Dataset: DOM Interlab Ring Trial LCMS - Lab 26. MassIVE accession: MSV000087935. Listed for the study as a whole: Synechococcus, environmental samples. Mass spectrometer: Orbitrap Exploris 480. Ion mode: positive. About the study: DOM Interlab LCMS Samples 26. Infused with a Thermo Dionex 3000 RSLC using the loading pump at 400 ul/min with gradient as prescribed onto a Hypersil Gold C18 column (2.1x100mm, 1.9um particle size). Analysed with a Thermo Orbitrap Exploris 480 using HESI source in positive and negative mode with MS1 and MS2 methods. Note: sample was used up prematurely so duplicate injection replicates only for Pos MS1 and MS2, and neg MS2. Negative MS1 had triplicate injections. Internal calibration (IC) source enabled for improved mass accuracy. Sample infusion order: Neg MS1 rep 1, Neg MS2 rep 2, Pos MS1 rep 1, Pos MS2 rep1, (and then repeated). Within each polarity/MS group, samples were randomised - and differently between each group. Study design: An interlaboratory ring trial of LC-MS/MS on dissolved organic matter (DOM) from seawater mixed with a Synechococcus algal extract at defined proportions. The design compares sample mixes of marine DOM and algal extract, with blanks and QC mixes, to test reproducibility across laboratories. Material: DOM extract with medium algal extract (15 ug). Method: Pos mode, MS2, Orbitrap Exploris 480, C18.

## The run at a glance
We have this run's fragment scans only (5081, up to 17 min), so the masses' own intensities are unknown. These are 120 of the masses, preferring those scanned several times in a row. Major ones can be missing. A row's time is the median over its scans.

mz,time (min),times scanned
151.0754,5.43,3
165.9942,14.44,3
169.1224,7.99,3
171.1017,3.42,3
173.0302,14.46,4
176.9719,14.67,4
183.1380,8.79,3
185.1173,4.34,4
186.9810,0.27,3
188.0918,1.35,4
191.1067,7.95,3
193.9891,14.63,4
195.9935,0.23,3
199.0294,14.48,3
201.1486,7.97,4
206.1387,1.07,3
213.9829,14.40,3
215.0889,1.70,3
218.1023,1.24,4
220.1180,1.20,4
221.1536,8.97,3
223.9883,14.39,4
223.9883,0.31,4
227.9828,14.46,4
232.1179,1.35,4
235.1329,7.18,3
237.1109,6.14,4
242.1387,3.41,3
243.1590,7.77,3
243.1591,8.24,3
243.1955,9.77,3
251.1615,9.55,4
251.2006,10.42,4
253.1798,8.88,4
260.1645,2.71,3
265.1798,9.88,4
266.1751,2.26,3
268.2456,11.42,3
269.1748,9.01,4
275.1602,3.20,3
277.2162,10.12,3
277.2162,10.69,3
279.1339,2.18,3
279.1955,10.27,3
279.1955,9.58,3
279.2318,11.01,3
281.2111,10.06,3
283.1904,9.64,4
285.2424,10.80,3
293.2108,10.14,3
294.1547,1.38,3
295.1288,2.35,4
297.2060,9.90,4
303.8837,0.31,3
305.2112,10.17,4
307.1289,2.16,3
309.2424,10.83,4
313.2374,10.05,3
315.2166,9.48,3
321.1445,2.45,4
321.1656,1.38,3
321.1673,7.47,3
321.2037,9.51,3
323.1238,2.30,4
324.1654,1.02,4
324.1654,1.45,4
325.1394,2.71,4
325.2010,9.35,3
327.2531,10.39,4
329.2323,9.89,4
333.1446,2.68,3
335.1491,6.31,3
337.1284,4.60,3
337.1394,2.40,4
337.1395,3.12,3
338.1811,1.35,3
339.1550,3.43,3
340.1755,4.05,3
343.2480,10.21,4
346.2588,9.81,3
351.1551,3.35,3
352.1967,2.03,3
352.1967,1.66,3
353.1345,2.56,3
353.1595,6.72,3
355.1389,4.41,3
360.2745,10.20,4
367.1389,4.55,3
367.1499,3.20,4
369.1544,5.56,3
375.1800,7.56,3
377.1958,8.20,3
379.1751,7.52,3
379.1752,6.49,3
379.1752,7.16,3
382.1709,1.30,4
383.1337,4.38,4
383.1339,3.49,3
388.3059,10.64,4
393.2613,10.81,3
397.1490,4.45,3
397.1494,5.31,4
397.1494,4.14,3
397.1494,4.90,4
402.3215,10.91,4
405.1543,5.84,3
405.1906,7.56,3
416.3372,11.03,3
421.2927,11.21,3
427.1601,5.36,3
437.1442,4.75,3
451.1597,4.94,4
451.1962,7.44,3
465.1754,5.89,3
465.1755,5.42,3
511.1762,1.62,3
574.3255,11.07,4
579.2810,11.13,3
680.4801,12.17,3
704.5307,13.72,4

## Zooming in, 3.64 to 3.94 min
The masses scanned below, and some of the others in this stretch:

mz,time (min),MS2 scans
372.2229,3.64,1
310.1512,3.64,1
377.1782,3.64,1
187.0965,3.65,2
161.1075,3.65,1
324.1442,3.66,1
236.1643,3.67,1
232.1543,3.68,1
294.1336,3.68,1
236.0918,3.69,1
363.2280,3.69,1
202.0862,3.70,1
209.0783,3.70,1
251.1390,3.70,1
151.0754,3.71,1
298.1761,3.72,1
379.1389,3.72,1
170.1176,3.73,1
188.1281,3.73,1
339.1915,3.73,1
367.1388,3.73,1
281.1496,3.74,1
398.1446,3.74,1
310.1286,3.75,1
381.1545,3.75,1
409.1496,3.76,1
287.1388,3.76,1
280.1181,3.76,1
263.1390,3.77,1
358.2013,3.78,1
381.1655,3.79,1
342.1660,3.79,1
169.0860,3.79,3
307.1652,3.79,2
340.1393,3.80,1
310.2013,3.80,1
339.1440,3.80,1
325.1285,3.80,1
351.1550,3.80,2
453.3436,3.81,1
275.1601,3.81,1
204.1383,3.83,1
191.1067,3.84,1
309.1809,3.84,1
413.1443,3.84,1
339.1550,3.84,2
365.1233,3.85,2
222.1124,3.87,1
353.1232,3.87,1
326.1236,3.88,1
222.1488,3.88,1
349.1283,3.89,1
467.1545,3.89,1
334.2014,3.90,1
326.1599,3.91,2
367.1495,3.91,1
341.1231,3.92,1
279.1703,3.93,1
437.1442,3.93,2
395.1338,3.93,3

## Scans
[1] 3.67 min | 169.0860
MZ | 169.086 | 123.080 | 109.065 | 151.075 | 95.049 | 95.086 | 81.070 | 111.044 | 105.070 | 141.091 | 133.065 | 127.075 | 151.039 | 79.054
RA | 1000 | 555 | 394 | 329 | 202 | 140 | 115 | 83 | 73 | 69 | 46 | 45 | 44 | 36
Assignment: Level 3: related to the [M+H-H2O]+ ion of 3-hydroxy-4,6-nonadienoic acid, CCC=CC=CC(O)CC(=O)O, with +O (+15.9949 Da). Ion formula C9H13O3+. The scaffold is a hypothesis.
Assigned peaks:
169.086: C9H13O3+ precursor
151.075: C9H11O2+ loss of H2O
133.065: C9H9O+ loss of 2 H2O
127.075: C7H11O2+ loss of C2H2O
123.080: C8H11O+ loss of CH2O2
111.044: C6H7O2+ loss of C3H6O
109.065: C7H9O+ loss of C2H4O2
105.070: C8H9+ loss of CH2O2 + H2O
95.049: C6H7O+ loss of C3H6O2
81.070: C6H9+ loss of C3H4O3
79.054: C6H7+ loss of C3H6O3

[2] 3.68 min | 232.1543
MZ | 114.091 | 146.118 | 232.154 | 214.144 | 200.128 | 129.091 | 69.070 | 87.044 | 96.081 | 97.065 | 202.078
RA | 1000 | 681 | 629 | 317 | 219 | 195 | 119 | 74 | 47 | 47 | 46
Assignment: Composition C11H22NO4+; not identified further. Class: Fatty Acyls.
Assigned peaks:
232.154: C11H22NO4+ precursor
214.144: C11H20NO3+ loss of H2O
200.128: C10H18NO3+ loss of CH4O
146.118: C7H16NO2+ loss of C4H6O2
129.091: C7H13O2+ loss of C4H9NO2
114.091: C6H12NO+ loss of C5H10O3
97.065: C6H9O+ loss of C5H13NO3
96.081: C6H10N+ loss of C5H12O4
87.044: C4H7O2+ loss of C7H15NO2
69.070: C5H9+ loss of C6H13NO4

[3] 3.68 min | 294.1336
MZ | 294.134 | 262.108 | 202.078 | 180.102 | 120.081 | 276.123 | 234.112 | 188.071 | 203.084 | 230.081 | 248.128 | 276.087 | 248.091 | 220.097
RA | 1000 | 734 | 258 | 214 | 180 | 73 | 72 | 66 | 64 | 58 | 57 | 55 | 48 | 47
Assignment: Likely formula C15H19NO5 ([M+H]+, ion C15H20NO5+).
Assigned peaks:
294.134: C15H20NO5+ precursor
276.123: C15H18NO4+ loss of H2O
262.108: C14H16NO4+ loss of CH4O
248.128: C14H18NO3+ loss of CH2O2
248.091: C13H14NO4+ loss of C2H6O
234.112: C13H16NO3+ loss of C2H4O2
230.081: C13H12NO3+
220.097: C12H14NO3+ loss of C3H6O2
188.071: C11H10NO2+ loss of C4H10O3
180.102: C10H14NO2+ loss of C5H6O3
120.081: C8H10N+ loss of C7H10O5

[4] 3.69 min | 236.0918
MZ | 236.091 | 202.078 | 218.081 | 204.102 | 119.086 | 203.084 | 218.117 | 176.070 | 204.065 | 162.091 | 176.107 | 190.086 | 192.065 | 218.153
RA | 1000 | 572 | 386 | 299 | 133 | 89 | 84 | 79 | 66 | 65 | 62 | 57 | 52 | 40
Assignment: Tentative composition C12H14NO4+.

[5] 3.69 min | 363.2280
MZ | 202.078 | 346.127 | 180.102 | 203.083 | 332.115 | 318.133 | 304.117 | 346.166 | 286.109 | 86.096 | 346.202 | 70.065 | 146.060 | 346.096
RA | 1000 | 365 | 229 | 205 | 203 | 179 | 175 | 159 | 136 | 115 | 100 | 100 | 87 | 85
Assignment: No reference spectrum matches. No formula scored well. Precursor loses NH3 to 346.202. By mass alone: 86.096 C5H12N+, 70.065 C4H8N+.

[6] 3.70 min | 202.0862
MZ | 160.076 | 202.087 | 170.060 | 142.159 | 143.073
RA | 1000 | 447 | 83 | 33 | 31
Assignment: Composition C12H12NO2+; not identified further.
Assigned peaks:
170.060: C11H8NO+ loss of CH4O
160.076: C10H10NO+ loss of C2H2O

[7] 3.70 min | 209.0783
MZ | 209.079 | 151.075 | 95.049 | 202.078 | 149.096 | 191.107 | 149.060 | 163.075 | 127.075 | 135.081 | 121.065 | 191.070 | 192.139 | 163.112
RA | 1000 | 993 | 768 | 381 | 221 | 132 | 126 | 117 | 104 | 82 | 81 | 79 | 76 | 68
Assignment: Likely formula C9H14O4 ([M+Na]+, ion C9H14NaO4+). Another ion of the same compound would help confirm this.
Assigned peaks:
209.079: C9H14NaO4+ precursor
151.075: C9H11O2+
149.060: C9H9O2+
135.081: C9H11O+
127.075: C7H11O2+ loss of C2H3NaO2
121.065: C8H9O+
95.049: C6H7O+ loss of C3H7NaO3

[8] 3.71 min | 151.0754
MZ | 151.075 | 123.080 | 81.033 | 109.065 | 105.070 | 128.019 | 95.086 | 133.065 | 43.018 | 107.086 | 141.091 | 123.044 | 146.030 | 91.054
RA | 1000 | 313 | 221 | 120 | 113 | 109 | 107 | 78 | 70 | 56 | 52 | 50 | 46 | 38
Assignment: Elutes with scan 7, and together they fit one molecule, C9H14O4, as [M+Na]+ there and [M+H-2H2O]+ here. So this ion is probably C9H11O2+.
Assigned peaks:
151.075: C9H11O2+ precursor
133.065: C9H9O+ loss of H2O
123.080: C8H11O+ loss of CO
123.044: C7H7O2+ loss of C2H4
109.065: C7H9O+ loss of C2H2O
107.086: C8H11+ loss of CO2
105.070: C8H9+ loss of CH2O2
95.086: C7H11+ loss of C2O2
91.054: C7H7+ loss of C2H4O2
81.033: C5H5O+ loss of C4H6O
43.018: C2H3O+ loss of C7H8O

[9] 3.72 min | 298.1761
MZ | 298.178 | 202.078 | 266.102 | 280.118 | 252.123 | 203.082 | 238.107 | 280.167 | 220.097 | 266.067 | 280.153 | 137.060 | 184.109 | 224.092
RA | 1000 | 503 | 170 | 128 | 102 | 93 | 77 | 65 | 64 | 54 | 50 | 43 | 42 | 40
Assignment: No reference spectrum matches. No formula scored well. By mass alone: 137.060 C8H9O2+.

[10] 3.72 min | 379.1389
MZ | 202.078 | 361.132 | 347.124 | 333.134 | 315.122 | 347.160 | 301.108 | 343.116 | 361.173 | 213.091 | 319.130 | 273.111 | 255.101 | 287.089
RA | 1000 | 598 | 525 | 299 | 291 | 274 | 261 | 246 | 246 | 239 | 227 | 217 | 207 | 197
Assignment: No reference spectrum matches. No formula scored well. Precursor loses CH2O2 to 333.134, CH2O2 + H2O to 315.122.

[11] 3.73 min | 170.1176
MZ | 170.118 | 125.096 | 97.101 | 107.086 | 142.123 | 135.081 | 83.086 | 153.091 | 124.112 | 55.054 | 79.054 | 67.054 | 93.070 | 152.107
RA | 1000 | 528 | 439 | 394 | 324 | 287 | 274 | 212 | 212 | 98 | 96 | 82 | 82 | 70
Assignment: Composition C9H16NO2+; not identified further.
Assigned peaks:
170.118: C9H16NO2+ precursor
153.091: C9H13O2+ loss of NH3
152.107: C9H14NO+ loss of H2O
142.123: C8H16NO+ loss of CO
135.081: C9H11O+ loss of H2O + NH3
125.096: C8H13O+ loss of CH3NO
124.112: C8H14N+ loss of CH2O2
107.086: C8H11+ loss of CH5NO2
97.101: C7H13+ loss of C2H3NO2
93.070: C7H9+ loss of C2H7NO2
83.086: C6H11+ loss of C3H5NO2
79.054: C6H7+ loss of C3H9NO2
67.054: C5H7+ loss of C4H9NO2
55.054: C4H7+ loss of C5H9NO2

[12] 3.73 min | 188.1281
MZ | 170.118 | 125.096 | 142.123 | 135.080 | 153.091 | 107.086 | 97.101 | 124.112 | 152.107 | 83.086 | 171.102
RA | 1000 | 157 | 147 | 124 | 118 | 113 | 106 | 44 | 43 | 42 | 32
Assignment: Likely formula C9H17NO3 ([M+H]+, ion C9H18NO3+).
Candidates for C9H17NO3 [M+H]+, with the chance of each:
0.52 9-amino-9-oxononanoic acid, NC(=O)CCCCCCCC(=O)O
0.07 8-amino-7-oxononanoic acid, CC(N)C(=O)CCCCCC(=O)O
0.05 8-amino-2-methyl-8-oxooctanoic acid, CC(CCCCCC(N)=O)C(=O)O
0.36 none of these
Assigned peaks:
170.118: C9H16NO2+ loss of H2O
153.091: C9H13O2+ loss of H2O + NH3
152.107: C9H14NO+ loss of 2 H2O
142.123: C8H16NO+ loss of CH2O2
135.080: C9H11O+ loss of 2 H2O + NH3
125.096: C8H13O+ loss of CH5NO2
124.112: C8H14N+ loss of CH2O2 + H2O
107.086: C8H11+
97.101: C7H13+ loss of C2H5NO3
83.086: C6H11+ loss of C3H7NO3

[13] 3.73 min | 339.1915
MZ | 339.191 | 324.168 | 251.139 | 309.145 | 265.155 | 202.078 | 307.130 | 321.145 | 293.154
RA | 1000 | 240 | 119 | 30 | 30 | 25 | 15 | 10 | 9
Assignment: Tentative composition C17H27N2O5+.
Assigned peaks:
339.191: C17H27N2O5+ precursor
324.168: C16H24N2O5+•
309.145: C15H21N2O5+ loss of C2H6
265.155: C14H21N2O3+ loss of C3H6O2
251.139: C13H19N2O3+ loss of C4H8O2

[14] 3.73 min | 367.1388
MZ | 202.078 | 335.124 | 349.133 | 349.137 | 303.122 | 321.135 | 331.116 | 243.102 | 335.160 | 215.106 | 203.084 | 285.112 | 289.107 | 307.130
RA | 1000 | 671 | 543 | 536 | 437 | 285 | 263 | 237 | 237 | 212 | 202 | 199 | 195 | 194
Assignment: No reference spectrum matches. No formula scored well. Precursor loses CH2O2 + H2O to 303.122.

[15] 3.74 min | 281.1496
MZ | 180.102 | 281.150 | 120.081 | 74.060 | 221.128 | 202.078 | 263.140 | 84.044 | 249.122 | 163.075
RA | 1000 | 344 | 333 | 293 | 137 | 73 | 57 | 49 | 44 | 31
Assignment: Likely formula C14H20N2O4 ([M+H]+, ion C14H21N2O4+). Class: Carboxylic acids and derivatives.
Candidates for C14H20N2O4 [M+H]+, with the chance of each:
0.21 COC(=O)C(Cc1ccccc1)NC(=O)C(N)C(C)O (in silico)
0.79 none of these
Assigned peaks:
281.150: C14H21N2O4+ precursor
263.140: C14H19N2O3+ loss of H2O
221.128: C12H17N2O2+ loss of C2H4O2
180.102: C10H14NO2+ loss of C4H7NO2
120.081: C8H10N+ loss of C6H11NO4
84.044: C4H6NO+ loss of C10H15NO3
74.060: C3H8NO+

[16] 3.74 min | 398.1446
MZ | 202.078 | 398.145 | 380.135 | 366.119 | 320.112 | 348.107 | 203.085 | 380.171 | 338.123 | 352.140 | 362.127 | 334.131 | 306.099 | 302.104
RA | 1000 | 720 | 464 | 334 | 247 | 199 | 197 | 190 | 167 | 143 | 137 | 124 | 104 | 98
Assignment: Likely formula C18H23NO9 ([M+H]+, ion C18H24NO9+).
Assigned peaks:
398.145: C18H24NO9+ precursor
366.119: C17H20NO8+ loss of CH4O
338.123: C16H20NO7+ loss of C2H4O2
320.112: C16H18NO6+ loss of C2H6O3

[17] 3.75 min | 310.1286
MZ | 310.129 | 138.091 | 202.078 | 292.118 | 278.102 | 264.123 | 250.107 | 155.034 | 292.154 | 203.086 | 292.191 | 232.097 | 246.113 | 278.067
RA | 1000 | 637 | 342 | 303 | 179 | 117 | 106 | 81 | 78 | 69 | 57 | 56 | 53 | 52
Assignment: Composition C15H20NO6+; not identified further.
Assigned peaks:
310.129: C15H20NO6+ precursor
292.118: C15H18NO5+ loss of H2O
278.102: C14H16NO5+ loss of CH4O
264.123: C14H18NO4+ loss of CH2O2
250.107: C13H16NO4+ loss of C2H4O2
246.113: C14H16NO3+ loss of CH2O2 + H2O
232.097: C13H14NO3+ loss of C2H6O3
155.034: C7H7O4+ loss of C8H13NO2
138.091: C8H12NO+ loss of C7H8O5

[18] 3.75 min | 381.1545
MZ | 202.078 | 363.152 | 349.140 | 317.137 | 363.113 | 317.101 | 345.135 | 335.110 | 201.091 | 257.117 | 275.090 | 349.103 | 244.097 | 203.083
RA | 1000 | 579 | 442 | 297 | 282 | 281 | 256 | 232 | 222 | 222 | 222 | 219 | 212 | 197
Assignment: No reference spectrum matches. No formula scored well. Precursor loses C6H12O6 to 201.091.

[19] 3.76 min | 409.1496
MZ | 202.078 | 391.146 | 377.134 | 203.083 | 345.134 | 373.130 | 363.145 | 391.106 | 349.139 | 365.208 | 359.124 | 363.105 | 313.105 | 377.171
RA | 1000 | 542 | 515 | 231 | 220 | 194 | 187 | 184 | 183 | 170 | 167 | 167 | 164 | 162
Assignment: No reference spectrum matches. No formula scored well. Precursor loses CH2O2 + H2O to 345.134.

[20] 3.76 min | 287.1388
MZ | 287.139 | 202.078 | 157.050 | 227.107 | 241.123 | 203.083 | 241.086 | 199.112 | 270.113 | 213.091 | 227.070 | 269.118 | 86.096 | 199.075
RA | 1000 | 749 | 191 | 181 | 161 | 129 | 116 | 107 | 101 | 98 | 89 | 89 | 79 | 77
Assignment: Tentative composition C16H19N2O3+.

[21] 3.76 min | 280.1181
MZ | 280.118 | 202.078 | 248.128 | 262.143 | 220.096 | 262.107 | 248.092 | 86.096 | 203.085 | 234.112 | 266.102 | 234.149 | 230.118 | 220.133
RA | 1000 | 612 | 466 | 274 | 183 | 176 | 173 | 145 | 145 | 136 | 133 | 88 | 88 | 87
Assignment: Tentative composition C14H18NO5+.

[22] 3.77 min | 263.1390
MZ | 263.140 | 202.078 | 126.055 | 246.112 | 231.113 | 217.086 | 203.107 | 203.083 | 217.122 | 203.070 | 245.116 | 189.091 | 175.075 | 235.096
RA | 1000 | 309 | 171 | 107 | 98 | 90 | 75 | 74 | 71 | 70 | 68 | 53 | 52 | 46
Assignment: Tentative composition C14H19N2O3+.
Assigned peaks:
263.140: C14H19N2O3+ precursor
246.112: C14H16NO3+ loss of NH3
231.113: C13H15N2O2+ loss of CH4O
217.086: C13H13O3+ loss of CH6N2
203.107: C13H15O2+ loss of CH4N2O
189.091: C12H13O2+ loss of C2H6N2O
175.075: C11H11O2+ loss of C3H8N2O
126.055: C6H8NO2+ loss of C8H11NO

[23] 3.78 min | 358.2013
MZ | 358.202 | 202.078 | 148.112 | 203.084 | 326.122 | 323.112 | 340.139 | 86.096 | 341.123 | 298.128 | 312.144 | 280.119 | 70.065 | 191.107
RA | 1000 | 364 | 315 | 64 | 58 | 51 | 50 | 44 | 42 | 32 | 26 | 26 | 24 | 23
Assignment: Tentative composition C21H28NO4+. This spectrum alone may not be enough to confirm it.

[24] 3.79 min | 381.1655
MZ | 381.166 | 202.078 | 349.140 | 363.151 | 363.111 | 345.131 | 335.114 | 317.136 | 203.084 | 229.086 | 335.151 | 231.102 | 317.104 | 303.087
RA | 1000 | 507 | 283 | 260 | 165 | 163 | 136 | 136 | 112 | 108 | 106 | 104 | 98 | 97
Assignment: Tentative composition C18H25N2O7+. Another ion of the same compound would help confirm this.
Assigned peaks:
381.166: C18H25N2O7+ precursor
349.140: C17H21N2O6+ loss of CH4O
303.087: C16H15O6+
231.102: C14H15O3+ loss of C4H10N2O4
229.086: C14H13O3+ loss of C4H12N2O4

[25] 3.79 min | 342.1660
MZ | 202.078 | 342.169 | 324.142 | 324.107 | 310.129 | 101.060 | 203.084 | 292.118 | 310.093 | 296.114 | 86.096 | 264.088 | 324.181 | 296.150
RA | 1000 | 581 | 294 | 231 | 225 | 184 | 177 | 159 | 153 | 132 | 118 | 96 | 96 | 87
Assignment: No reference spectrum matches. No formula scored well. By mass alone: 101.060 C5H9O2+, 86.096 C5H12N+.

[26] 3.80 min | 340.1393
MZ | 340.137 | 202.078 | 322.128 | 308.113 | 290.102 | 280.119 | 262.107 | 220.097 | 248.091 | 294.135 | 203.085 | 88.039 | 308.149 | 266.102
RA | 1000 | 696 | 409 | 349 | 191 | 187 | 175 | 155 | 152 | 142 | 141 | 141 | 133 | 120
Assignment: Tentative composition C16H22NO7+.
Assigned peaks:
340.137: C16H22NO7+ precursor
322.128: C16H20NO6+ loss of H2O
308.113: C15H18NO6+ loss of CH4O
290.102: C15H16NO5+
280.119: C14H18NO5+ loss of C2H4O2
266.102: C13H16NO5+ loss of C3H6O2
262.107: C14H16NO4+ loss of C2H6O3
248.091: C13H14NO4+ loss of C3H8O3
220.097: C12H14NO3+ loss of C4H8O4
88.039: C3H6NO2+

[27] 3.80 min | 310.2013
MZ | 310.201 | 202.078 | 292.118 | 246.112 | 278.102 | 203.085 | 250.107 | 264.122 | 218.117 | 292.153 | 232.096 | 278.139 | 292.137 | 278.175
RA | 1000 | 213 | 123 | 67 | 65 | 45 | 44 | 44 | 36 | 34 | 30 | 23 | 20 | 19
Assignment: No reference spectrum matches. No formula scored well.

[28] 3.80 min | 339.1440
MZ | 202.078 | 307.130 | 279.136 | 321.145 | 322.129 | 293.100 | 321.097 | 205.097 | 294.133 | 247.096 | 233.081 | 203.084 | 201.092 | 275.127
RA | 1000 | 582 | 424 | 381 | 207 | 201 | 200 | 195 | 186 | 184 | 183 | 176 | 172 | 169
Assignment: Composition C17H23O7+; not identified further. A better scan would help confirm this.

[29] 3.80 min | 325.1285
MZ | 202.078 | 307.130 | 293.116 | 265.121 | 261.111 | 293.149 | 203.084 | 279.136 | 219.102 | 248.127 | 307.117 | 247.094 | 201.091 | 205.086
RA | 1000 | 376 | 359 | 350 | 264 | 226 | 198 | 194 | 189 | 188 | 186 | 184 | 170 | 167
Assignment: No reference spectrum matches. No formula scored well. Precursor loses H2O to 307.117, CH2O2 + H2O to 261.111.

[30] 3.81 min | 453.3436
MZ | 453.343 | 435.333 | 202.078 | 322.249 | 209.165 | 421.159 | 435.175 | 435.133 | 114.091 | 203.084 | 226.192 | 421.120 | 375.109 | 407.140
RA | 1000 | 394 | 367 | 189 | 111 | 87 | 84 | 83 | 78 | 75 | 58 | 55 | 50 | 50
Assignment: Likely formula C24H44N4O4 ([M+H]+, ion C24H45N4O4+).
Candidates for C24H44N4O4 [M+H]+, with the chance of each:
0.16 O=C1CCCCCNC(=O)CCCCCNC(=O)CCCCCNC(=O)CCCCCN1
0.84 none of these
Assigned peaks:
453.343: C24H45N4O4+ precursor
435.333: C24H43N4O3+ loss of H2O
322.249: C18H32N3O2+ loss of C6H13NO2
226.192: C12H24N3O+
209.165: C12H21N2O+
114.091: C6H12NO+

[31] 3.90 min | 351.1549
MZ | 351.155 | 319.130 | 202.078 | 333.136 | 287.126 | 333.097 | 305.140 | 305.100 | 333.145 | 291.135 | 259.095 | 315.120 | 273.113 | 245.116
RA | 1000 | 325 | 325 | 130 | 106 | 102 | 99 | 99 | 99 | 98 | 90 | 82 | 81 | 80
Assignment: Composition C17H23N2O6+; not identified further.
Assigned peaks:
351.155: C17H23N2O6+ precursor
291.135: C15H19N2O4+ loss of C2H4O2
273.113: C16H17O4+ loss of CH6N2O2

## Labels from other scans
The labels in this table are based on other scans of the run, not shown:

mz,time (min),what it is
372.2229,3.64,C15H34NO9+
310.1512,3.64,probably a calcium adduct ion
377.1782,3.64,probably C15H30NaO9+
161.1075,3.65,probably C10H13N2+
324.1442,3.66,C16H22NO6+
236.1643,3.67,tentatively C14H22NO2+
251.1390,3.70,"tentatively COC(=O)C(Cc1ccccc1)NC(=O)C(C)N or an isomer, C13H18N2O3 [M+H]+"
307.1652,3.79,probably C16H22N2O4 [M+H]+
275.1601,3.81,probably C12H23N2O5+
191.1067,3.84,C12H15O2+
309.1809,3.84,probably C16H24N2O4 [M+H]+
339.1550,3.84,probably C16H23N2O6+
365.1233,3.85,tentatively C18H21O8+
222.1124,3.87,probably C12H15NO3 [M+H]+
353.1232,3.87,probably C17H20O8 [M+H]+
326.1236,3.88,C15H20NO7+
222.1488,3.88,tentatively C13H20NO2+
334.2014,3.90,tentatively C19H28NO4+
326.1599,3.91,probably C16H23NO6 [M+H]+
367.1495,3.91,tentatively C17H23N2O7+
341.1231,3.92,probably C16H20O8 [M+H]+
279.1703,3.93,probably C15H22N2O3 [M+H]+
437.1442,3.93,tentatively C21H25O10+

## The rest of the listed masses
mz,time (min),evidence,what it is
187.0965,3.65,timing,probably [M+H]+ of the molecule that gives 209.0783 (C9H14O4)
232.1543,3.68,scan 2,C11H22NO4+
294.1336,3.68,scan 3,probably C15H19NO5 [M+H]+
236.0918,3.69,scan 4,tentatively C12H14NO4+
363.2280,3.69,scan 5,unassigned
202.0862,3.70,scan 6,C12H12NO2+
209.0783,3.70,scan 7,probably C9H14O4 [M+Na]+
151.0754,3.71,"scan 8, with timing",probably [M+H-2H2O]+ of the molecule that gives 209.0783 (C9H14O4)
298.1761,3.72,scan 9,unassigned
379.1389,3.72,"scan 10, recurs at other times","unassigned (perhaps background, or a peak's tail)"
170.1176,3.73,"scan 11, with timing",probably [M+H-H2O]+ of the molecule that gives 188.1281 (C9H17NO3)
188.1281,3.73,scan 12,probably C9H17NO3 [M+H]+
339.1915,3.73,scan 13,tentatively C17H27N2O5+
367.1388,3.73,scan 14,unassigned
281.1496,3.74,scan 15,probably C14H20N2O4 [M+H]+
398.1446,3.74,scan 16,probably C18H23NO9 [M+H]+
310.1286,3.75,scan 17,C15H20NO6+
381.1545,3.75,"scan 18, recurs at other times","unassigned (perhaps background, or a peak's tail)"
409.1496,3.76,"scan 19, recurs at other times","unassigned (perhaps background, or a peak's tail)"
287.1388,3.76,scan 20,tentatively C16H19N2O3+
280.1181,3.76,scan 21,tentatively C14H18NO5+
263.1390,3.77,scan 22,tentatively C14H19N2O3+
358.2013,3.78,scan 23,tentatively C21H28NO4+
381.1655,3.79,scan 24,tentatively C18H25N2O7+
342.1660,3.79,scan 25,unassigned
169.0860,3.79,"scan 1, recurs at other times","C9H13O3+ (perhaps background, or a peak's tail)"
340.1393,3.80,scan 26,tentatively C16H22NO7+
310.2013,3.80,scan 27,unassigned
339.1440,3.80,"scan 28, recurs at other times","probably C17H23O7+ (perhaps background, or a peak's tail)"
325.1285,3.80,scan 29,unassigned
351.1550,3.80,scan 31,C17H23N2O6+
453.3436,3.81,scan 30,probably C24H44N4O4 [M+H]+
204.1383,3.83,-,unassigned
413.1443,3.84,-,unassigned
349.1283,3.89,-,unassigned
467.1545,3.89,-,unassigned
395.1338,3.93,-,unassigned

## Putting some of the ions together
- At 3.70 min, 3 masses probably come from one molecule, C9H14O4: 209.0783 [M+Na]+, 187.0965 [M+H]+ and 151.0754 [M+H-2H2O]+.
- At 3.73 min, 2 masses probably come from one molecule, C9H17NO3: 188.1281 [M+H]+ and 170.1176 [M+H-H2O]+.